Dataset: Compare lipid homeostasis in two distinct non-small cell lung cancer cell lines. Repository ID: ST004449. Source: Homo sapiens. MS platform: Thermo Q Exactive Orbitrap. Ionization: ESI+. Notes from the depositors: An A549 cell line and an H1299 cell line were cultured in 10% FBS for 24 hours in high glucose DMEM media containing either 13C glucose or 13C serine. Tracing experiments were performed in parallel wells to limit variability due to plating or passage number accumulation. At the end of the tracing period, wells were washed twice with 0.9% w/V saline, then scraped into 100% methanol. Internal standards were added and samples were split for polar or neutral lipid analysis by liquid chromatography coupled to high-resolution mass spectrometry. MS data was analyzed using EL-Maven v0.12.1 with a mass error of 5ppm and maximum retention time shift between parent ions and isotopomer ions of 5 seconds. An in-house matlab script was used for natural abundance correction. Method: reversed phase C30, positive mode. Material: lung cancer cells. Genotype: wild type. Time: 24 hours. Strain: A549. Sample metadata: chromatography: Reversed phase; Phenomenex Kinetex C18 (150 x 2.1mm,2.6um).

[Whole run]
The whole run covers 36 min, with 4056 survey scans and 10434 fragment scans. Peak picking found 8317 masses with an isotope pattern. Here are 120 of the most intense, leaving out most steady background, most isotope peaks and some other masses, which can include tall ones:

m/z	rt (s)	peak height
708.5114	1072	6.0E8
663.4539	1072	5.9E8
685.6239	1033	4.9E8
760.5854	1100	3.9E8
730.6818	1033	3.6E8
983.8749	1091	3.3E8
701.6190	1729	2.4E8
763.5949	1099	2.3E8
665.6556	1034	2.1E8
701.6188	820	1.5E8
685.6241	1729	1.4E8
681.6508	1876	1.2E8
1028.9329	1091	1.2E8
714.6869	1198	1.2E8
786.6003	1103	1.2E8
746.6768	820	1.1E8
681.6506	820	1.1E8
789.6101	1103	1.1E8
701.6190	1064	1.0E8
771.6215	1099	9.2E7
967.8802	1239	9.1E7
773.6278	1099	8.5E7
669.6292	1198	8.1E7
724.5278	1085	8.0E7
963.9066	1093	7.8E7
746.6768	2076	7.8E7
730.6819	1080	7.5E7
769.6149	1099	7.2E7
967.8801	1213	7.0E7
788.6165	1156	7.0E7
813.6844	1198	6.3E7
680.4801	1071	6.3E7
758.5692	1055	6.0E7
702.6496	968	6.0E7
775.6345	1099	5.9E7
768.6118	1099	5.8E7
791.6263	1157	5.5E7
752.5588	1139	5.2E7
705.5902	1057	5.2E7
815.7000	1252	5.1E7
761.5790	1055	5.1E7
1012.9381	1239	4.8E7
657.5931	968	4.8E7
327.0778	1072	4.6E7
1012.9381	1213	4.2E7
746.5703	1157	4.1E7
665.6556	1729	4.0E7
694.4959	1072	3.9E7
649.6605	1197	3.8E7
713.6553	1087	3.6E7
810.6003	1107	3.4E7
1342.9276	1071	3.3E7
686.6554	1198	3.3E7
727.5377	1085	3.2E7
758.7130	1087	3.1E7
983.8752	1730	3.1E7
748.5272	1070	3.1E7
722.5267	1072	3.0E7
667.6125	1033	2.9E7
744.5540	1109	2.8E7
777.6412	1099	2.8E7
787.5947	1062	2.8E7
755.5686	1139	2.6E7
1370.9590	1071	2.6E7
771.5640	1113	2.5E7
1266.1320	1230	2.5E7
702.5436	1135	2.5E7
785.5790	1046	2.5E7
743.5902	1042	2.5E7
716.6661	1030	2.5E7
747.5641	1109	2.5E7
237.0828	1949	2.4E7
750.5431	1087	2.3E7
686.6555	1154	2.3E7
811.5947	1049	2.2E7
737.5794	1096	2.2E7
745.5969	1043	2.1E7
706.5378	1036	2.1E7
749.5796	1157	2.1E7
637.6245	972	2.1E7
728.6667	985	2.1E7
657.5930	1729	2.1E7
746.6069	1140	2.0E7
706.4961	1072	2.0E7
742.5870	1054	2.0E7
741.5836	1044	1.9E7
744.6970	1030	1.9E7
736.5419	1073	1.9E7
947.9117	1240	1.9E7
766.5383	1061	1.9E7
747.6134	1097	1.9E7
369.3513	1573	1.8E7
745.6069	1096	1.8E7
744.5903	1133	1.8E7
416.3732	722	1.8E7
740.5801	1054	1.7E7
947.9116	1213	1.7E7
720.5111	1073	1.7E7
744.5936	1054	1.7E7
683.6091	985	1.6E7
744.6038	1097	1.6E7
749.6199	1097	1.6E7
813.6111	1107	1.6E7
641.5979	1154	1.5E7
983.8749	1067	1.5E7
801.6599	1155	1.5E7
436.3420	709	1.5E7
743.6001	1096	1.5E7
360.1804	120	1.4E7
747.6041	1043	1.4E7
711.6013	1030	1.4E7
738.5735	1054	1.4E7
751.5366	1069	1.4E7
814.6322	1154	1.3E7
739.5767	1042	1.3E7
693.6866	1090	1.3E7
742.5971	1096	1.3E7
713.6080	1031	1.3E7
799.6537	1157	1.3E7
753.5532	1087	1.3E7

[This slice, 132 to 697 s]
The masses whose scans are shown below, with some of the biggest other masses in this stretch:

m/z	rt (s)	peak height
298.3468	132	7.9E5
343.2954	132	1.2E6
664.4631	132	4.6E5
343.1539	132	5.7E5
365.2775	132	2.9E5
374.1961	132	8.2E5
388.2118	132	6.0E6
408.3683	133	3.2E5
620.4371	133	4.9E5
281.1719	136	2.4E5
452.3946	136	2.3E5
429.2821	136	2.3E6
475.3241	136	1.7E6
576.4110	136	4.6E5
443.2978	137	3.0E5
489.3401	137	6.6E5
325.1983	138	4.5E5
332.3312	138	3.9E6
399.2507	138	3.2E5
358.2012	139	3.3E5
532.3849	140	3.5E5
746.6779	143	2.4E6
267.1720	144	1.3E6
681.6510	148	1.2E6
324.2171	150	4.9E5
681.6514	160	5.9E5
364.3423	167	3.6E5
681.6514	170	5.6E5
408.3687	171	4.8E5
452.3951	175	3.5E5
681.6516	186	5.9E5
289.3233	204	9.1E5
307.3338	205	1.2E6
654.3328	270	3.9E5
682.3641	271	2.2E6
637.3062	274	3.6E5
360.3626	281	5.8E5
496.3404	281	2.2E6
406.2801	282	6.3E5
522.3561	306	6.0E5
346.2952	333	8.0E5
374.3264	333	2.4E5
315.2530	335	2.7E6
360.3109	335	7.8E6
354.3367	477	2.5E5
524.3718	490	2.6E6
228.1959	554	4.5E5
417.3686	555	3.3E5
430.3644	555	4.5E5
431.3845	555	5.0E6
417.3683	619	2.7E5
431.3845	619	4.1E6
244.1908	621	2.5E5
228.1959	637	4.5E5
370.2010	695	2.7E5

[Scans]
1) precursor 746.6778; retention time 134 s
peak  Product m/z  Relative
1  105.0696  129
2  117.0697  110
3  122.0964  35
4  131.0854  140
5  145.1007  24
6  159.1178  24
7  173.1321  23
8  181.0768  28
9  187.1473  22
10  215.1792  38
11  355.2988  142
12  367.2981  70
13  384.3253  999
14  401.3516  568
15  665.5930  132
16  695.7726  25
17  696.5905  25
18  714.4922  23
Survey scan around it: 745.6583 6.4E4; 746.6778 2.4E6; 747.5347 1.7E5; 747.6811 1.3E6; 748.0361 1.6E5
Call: Low-mass fragments fit 131.0854 C10H11+, 117.0697 C9H9+, 105.0696 C8H9+. Candidate ion formulas, none certain: C44H93NO5P+, score 0.22. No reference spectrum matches.

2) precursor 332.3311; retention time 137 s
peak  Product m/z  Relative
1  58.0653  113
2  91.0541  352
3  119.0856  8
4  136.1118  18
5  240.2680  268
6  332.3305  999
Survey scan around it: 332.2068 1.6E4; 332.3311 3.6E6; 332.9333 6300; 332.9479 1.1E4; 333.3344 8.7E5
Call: Composition C23H42N+; not identified further. Estimated probability 1.00. Class: Benzene and substituted derivatives.
Peak formulas, by exact mass: 332.3305 = C23H42N+ (precursor) | 240.2680 = C16H34N+ loss of C7H8 | 136.1118 = C9H14N+ | 91.0541 = C7H7+ | 58.0653 = C3H8N+

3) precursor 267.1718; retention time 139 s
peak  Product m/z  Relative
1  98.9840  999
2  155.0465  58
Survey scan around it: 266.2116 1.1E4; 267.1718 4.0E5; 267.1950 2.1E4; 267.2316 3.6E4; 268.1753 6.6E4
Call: Likely Tributyl phosphate, CCCCOP(=O)(OCCCC)OCCCC (C12H27O4P, [M+H]+). Estimated probability 0.81. Class: Organic phosphoric acids and derivatives.
Structure candidates for C12H27O4P [M+H]+, most likely first: Tributyl phosphate, CCCCOP(=O)(OCCCC)OCCCC, p=81% | Triisobutyl phosphate, CC(C)COP(=O)(OCC(C)C)OCC(C)C, p=4% | not listed, p=15%
Peak formulas, by exact mass: 155.0465 = C4H12O4P+ | 98.9840 = H4O4P+

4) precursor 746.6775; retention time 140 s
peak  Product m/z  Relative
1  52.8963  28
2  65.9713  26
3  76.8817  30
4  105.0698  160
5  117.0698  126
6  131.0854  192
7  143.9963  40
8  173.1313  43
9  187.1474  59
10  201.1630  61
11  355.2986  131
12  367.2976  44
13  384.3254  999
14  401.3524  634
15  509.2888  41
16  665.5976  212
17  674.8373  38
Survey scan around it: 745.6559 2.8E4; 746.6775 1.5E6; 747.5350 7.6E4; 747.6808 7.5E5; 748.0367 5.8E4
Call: Low-mass fragments fit 131.0854 C10H11+, 117.0698 C9H9+, 105.0698 C8H9+. Candidate ion formulas, none certain: C44H93NO5P+, score 0.41; C46H88N3O4+, score 0.11. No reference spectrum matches.

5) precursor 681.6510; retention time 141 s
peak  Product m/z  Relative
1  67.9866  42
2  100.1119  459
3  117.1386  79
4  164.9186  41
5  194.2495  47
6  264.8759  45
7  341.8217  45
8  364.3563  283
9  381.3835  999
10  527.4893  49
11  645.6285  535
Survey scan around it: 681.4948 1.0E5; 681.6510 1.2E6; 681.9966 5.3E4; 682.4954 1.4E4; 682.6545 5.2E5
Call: Ion C42H85N2O4+, likely [M+H]+ of C42H84N2O4; structure open. Estimated probability 0.99. Class: Fatty Acyls.
Peak formulas, by exact mass: 645.6285 = C42H81N2O2+ loss of 2 H2O | 381.3835 = C24H49N2O+ | 364.3563 = C24H46NO+ | 117.1386 = C6H17N2+ | 100.1119 = C6H14N+

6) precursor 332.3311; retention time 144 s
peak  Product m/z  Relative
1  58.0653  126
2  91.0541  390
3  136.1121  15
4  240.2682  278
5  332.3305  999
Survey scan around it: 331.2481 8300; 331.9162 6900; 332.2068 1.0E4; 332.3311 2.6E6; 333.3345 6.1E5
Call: Composition C23H42N+; not identified further. Estimated probability 1.00. Class: Benzene and substituted derivatives.
Peak formulas, by exact mass: 332.3305 = C23H42N+ (precursor) | 240.2682 = C16H34N+ loss of C7H8 | 91.0541 = C7H7+ | 58.0653 = C3H8N+

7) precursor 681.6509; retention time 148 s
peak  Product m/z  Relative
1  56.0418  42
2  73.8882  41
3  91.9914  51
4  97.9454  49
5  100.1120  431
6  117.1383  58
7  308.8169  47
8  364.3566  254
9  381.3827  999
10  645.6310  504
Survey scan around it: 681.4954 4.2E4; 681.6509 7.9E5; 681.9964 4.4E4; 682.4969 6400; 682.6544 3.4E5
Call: Ion C42H85N2O4+, likely [M+H]+ of C42H84N2O4; structure open. Estimated probability 0.99. Class: Fatty Acyls.
Peak formulas, by exact mass: 645.6310 = C42H81N2O2+ loss of 2 H2O | 381.3827 = C24H49N2O+ | 364.3566 = C24H46NO+ | 117.1383 = C6H17N2+ | 100.1120 = C6H14N+

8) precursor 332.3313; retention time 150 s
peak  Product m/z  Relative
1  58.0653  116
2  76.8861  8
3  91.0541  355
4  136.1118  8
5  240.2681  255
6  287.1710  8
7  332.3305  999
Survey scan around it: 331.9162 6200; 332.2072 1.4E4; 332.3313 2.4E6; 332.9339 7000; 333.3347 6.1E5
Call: Composition C23H42N+; not identified further. Estimated probability 1.00. Class: Benzene and substituted derivatives.
Peak formulas, by exact mass: 332.3305 = C23H42N+ (precursor) | 240.2681 = C16H34N+ loss of C7H8 | 91.0541 = C7H7+ | 58.0653 = C3H8N+

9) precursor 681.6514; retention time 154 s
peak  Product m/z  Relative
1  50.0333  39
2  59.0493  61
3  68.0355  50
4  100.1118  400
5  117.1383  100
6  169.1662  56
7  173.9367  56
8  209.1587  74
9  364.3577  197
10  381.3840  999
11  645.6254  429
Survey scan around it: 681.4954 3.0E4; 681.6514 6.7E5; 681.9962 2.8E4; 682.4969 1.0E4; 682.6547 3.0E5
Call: Ion C42H85N2O4+, likely [M+H]+ of C42H84N2O4; structure open. Estimated probability 0.98. Class: Fatty Acyls.
Peak formulas, by exact mass: 645.6254 = C42H81N2O2+ loss of 2 H2O | 381.3840 = C24H49N2O+ | 364.3577 = C24H46NO+ | 117.1383 = C6H17N2+ | 100.1118 = C6H14N+ | 59.0493 = C3H7O+

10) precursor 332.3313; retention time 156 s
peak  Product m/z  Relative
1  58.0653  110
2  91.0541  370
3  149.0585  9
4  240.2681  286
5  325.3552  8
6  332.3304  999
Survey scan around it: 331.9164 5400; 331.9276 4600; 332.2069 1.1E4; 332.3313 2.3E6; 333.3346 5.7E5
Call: Composition C23H42N+; not identified further. Estimated probability 1.00. Class: Benzene and substituted derivatives.
Peak formulas, by exact mass: 332.3304 = C23H42N+ (precursor) | 240.2681 = C16H34N+ loss of C7H8 | 91.0541 = C7H7+ | 58.0653 = C3H8N+

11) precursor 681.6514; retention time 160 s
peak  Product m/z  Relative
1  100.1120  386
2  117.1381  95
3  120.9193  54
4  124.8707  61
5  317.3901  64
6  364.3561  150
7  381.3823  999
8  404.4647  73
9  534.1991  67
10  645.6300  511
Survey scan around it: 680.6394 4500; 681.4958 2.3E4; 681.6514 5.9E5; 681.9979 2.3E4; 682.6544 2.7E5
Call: Ion C42H85N2O4+, likely [M+H]+ of C42H84N2O4; structure open. Estimated probability 0.98. Class: Fatty Acyls.
Peak formulas, by exact mass: 645.6300 = C42H81N2O2+ loss of 2 H2O | 381.3823 = C24H49N2O+ | 364.3561 = C24H46NO+ | 117.1381 = C6H17N2+ | 100.1120 = C6H14N+

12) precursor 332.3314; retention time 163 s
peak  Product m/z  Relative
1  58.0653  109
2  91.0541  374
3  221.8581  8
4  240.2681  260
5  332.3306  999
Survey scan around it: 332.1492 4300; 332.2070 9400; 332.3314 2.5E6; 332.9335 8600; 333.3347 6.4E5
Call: Composition C23H42N+; not identified further. Estimated probability 1.00. Class: Benzene and substituted derivatives.
Peak formulas, by exact mass: 332.3306 = C23H42N+ (precursor) | 240.2681 = C16H34N+ loss of C7H8 | 91.0541 = C7H7+ | 58.0653 = C3H8N+

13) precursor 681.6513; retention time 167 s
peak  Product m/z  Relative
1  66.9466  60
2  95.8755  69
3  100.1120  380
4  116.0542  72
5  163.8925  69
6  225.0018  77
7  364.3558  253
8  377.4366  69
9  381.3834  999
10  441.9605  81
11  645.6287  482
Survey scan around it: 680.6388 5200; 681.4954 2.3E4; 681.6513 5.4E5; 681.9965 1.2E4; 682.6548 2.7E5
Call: Ion C42H85N2O4+, likely [M+H]+ of C42H84N2O4; structure open. Estimated probability 0.97. Class: Fatty Acyls.
Peak formulas, by exact mass: 645.6287 = C42H81N2O2+ loss of 2 H2O | 381.3834 = C24H49N2O+ | 364.3558 = C24H46NO+ | 100.1120 = C6H14N+

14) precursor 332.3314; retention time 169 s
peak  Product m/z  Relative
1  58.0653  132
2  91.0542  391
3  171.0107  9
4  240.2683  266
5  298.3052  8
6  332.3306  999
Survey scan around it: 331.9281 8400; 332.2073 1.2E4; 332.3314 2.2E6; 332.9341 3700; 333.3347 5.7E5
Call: Benzyl-dimethyl-tetradecylammonium, CCCCCCCCCCCCCC[N+](C)(C)Cc1ccccc1 or a close isomer (C23H42N, [M]+). Estimated probability 0.97. Class: Benzene and substituted derivatives.
Peak formulas, by exact mass: 332.3306 = C23H42N+ (precursor) | 240.2683 = C16H34N+ loss of C7H8 | 91.0542 = C7H7+ | 58.0653 = C3H8N+

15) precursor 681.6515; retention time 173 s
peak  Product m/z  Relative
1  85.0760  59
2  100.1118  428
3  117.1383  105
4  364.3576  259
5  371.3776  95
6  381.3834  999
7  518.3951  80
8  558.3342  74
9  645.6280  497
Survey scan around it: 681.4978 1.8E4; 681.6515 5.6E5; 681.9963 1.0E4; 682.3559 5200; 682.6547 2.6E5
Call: Ion C42H85N2O4+, likely [M+H]+ of C42H84N2O4; structure open. Estimated probability 0.98. Class: Fatty Acyls.
Peak formulas, by exact mass: 645.6280 = C42H81N2O2+ loss of 2 H2O | 381.3834 = C24H49N2O+ | 364.3576 = C24H46NO+ | 117.1383 = C6H17N2+ | 100.1118 = C6H14N+ | 85.0760 = C4H9N2+

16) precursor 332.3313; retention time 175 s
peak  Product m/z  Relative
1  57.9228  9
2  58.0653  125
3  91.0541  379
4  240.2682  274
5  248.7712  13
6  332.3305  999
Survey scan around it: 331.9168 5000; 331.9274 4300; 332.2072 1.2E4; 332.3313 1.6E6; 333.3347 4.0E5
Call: Benzyl-dimethyl-tetradecylammonium, CCCCCCCCCCCCCC[N+](C)(C)Cc1ccccc1 or a close isomer (C23H42N, [M]+). Estimated probability 0.97. Class: Benzene and substituted derivatives.
Peak formulas, by exact mass: 332.3305 = C23H42N+ (precursor) | 240.2682 = C16H34N+ loss of C7H8 | 91.0541 = C7H7+ | 58.0653 = C3H8N+

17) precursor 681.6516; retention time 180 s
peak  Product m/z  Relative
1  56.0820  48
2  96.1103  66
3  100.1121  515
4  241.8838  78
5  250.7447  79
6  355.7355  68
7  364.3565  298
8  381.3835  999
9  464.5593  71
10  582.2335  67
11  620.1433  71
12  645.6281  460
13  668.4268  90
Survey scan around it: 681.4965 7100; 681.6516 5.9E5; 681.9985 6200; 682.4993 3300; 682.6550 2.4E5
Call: Ion C42H85N2O4+, likely [M+H]+ of C42H84N2O4; structure open. Estimated probability 0.96. Class: Fatty Acyls.
Peak formulas, by exact mass: 645.6281 = C42H81N2O2+ loss of 2 H2O | 381.3835 = C24H49N2O+ | 364.3565 = C24H46NO+ | 100.1121 = C6H14N+

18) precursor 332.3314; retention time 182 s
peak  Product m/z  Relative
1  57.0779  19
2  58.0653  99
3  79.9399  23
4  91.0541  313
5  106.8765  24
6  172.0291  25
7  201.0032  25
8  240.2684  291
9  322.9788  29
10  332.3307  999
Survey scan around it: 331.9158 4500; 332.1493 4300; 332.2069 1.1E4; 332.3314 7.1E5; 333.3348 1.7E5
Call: Benzyl-dimethyl-tetradecylammonium, CCCCCCCCCCCCCC[N+](C)(C)Cc1ccccc1 or a close isomer (C23H42N, [M]+). Estimated probability 0.94. Class: Benzene and substituted derivatives.
Peak formulas, by exact mass: 332.3307 = C23H42N+ (precursor) | 240.2684 = C16H34N+ loss of C7H8 | 91.0541 = C7H7+ | 58.0653 = C3H8N+

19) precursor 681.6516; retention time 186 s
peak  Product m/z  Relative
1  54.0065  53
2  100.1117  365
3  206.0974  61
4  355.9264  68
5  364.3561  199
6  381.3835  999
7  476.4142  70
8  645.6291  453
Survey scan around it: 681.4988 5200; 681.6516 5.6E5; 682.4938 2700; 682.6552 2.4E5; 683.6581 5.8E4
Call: Ion C42H85N2O4+, likely [M+H]+ of C42H84N2O4; structure open. Estimated probability 0.98. Class: Fatty Acyls.
Peak formulas, by exact mass: 645.6291 = C42H81N2O2+ loss of 2 H2O | 381.3835 = C24H49N2O+ | 364.3561 = C24H46NO+ | 100.1117 = C6H14N+

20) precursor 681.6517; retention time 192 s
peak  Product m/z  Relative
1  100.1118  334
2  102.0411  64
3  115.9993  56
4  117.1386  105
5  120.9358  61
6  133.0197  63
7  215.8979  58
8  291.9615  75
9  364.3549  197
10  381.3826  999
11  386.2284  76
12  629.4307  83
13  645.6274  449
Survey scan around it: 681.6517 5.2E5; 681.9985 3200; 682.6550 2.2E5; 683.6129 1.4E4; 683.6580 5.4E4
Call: Ion C42H85N2O4+, likely [M+H]+ of C42H84N2O4; structure open. Estimated probability 0.97. Class: Fatty Acyls.
Peak formulas, by exact mass: 645.6274 = C42H81N2O2+ loss of 2 H2O | 381.3826 = C24H49N2O+ | 117.1386 = C6H17N2+ | 100.1118 = C6H14N+

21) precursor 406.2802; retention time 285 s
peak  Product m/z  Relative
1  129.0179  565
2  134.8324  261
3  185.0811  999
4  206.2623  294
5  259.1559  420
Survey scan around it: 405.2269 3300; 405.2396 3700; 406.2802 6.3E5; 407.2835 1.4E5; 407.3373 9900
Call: Best ion formula, uncertain: C20H40NO7+. This spectrum alone may not be enough to confirm it. Estimated probability 0.61.
Structure candidates for C20H36O7 [M+NH4]+, most likely first: CCCCCCOC(=O)C(O)(CC(=O)OCCCC)CC(=O)OCCCC, p=11% | CCCCCCOC(=O)CC(O)(CC(=O)OCCCC)C(=O)OCCCC (in silico), p=6% | not listed, p=83%
Peak formulas, by exact mass: 185.0811 = C9H13O4+ | 129.0179 = C5H5O4+

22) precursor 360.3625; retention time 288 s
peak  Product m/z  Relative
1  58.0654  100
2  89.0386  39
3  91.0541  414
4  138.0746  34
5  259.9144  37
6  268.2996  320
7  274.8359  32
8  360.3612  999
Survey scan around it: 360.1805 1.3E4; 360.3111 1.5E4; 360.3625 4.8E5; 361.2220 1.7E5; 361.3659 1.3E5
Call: Composition C25H46N+; not identified further. Estimated probability 1.00. Class: Benzene and substituted derivatives.
Peak formulas, by exact mass: 360.3612 = C25H46N+ (precursor) | 268.2996 = C18H38N+ loss of C7H8 | 91.0541 = C7H7+ | 89.0386 = C7H5+ | 58.0654 = C3H8N+

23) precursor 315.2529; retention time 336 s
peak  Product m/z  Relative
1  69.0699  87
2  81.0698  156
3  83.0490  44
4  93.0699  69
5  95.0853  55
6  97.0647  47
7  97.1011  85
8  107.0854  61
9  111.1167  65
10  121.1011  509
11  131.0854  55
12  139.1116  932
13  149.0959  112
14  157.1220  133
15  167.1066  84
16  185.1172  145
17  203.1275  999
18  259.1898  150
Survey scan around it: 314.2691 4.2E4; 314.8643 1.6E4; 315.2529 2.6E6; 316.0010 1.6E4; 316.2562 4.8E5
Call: C18H34O4, seen as [M+H]+. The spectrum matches Dibutyl sebacate, CCCCOC(=O)CCCCCCCCC(=O)OCCCC (MSI level 2). Compound class: Fatty Acyls.
Peak formulas, by exact mass: 259.1898 = C14H27O4+ loss of C4H8 | 203.1275 = C10H19O4+ | 185.1172 = C10H17O3+ | 167.1066 = C10H15O2+ | 157.1220 = C9H17O2+ | 149.0959 = C10H13O+ | 139.1116 = C9H15O+ | 131.0854 = C10H11+ | 121.1011 = C9H13+ | 111.1167 = C8H15+ | 107.0854 = C8H11+ | 97.1011 = C7H13+ | 97.0647 = C6H9O+ | 95.0853 = C7H11+ | 93.0699 = C7H9+ | 83.0490 = C5H7O+ | 81.0698 = C6H9+ | 69.0699 = C5H9+

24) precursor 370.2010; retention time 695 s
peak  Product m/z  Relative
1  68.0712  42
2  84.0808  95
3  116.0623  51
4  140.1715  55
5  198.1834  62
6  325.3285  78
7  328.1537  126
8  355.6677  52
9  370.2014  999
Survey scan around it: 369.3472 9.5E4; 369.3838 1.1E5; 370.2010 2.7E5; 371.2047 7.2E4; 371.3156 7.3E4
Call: Best ion formula, uncertain: C22H28NO4+. This spectrum alone may not be enough to confirm it.

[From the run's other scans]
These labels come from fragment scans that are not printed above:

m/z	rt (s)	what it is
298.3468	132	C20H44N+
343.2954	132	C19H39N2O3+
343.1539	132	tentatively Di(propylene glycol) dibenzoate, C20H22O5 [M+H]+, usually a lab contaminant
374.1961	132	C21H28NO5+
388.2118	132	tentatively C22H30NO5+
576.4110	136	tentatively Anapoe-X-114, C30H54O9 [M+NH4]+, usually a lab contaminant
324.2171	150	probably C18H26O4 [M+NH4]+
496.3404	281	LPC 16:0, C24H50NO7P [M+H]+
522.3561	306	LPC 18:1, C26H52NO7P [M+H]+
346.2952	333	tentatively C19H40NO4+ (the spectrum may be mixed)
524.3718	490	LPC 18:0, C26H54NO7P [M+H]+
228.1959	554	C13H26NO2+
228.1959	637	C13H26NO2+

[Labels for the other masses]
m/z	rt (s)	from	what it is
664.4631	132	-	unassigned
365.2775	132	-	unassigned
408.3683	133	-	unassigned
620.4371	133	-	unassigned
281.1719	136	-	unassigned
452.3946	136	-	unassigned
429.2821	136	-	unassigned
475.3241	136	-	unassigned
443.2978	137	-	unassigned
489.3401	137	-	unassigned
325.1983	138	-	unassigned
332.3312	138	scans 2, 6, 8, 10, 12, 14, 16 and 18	Benzyl-dimethyl-tetradecylammonium or an isomer, C23H42N [M]+, usually a lab contaminant
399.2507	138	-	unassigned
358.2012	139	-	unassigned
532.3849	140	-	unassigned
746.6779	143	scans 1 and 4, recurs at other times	unassigned (perhaps background, or a peak's tail)
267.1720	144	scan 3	likely Tributyl phosphate, C12H27O4P [M+H]+, usually a lab contaminant
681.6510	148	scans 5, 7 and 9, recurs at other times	probably C42H84N2O4 [M+H]+ (perhaps background, or a peak's tail)
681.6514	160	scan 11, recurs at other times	probably C42H84N2O4 [M+H]+ (perhaps background, or a peak's tail)
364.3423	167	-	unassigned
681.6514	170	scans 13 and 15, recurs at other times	probably C42H84N2O4 [M+H]+ (perhaps background, or a peak's tail)
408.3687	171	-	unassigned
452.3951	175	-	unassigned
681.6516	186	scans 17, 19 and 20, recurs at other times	probably C42H84N2O4 [M+H]+ (perhaps background, or a peak's tail)
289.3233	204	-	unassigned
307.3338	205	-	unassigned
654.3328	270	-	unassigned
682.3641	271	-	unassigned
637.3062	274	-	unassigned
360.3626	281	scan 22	C25H46N+
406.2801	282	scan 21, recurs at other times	tentatively C20H40NO7+ (perhaps background, or a peak's tail)
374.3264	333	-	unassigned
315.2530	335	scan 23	putatively Dibutyl sebacate, C18H34O4 [M+H]+, usually a lab contaminant
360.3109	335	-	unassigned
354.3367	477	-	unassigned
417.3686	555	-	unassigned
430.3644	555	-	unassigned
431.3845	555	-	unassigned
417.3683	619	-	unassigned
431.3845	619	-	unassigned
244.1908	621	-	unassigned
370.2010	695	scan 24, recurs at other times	tentatively C22H28NO4+ (perhaps background, or a peak's tail)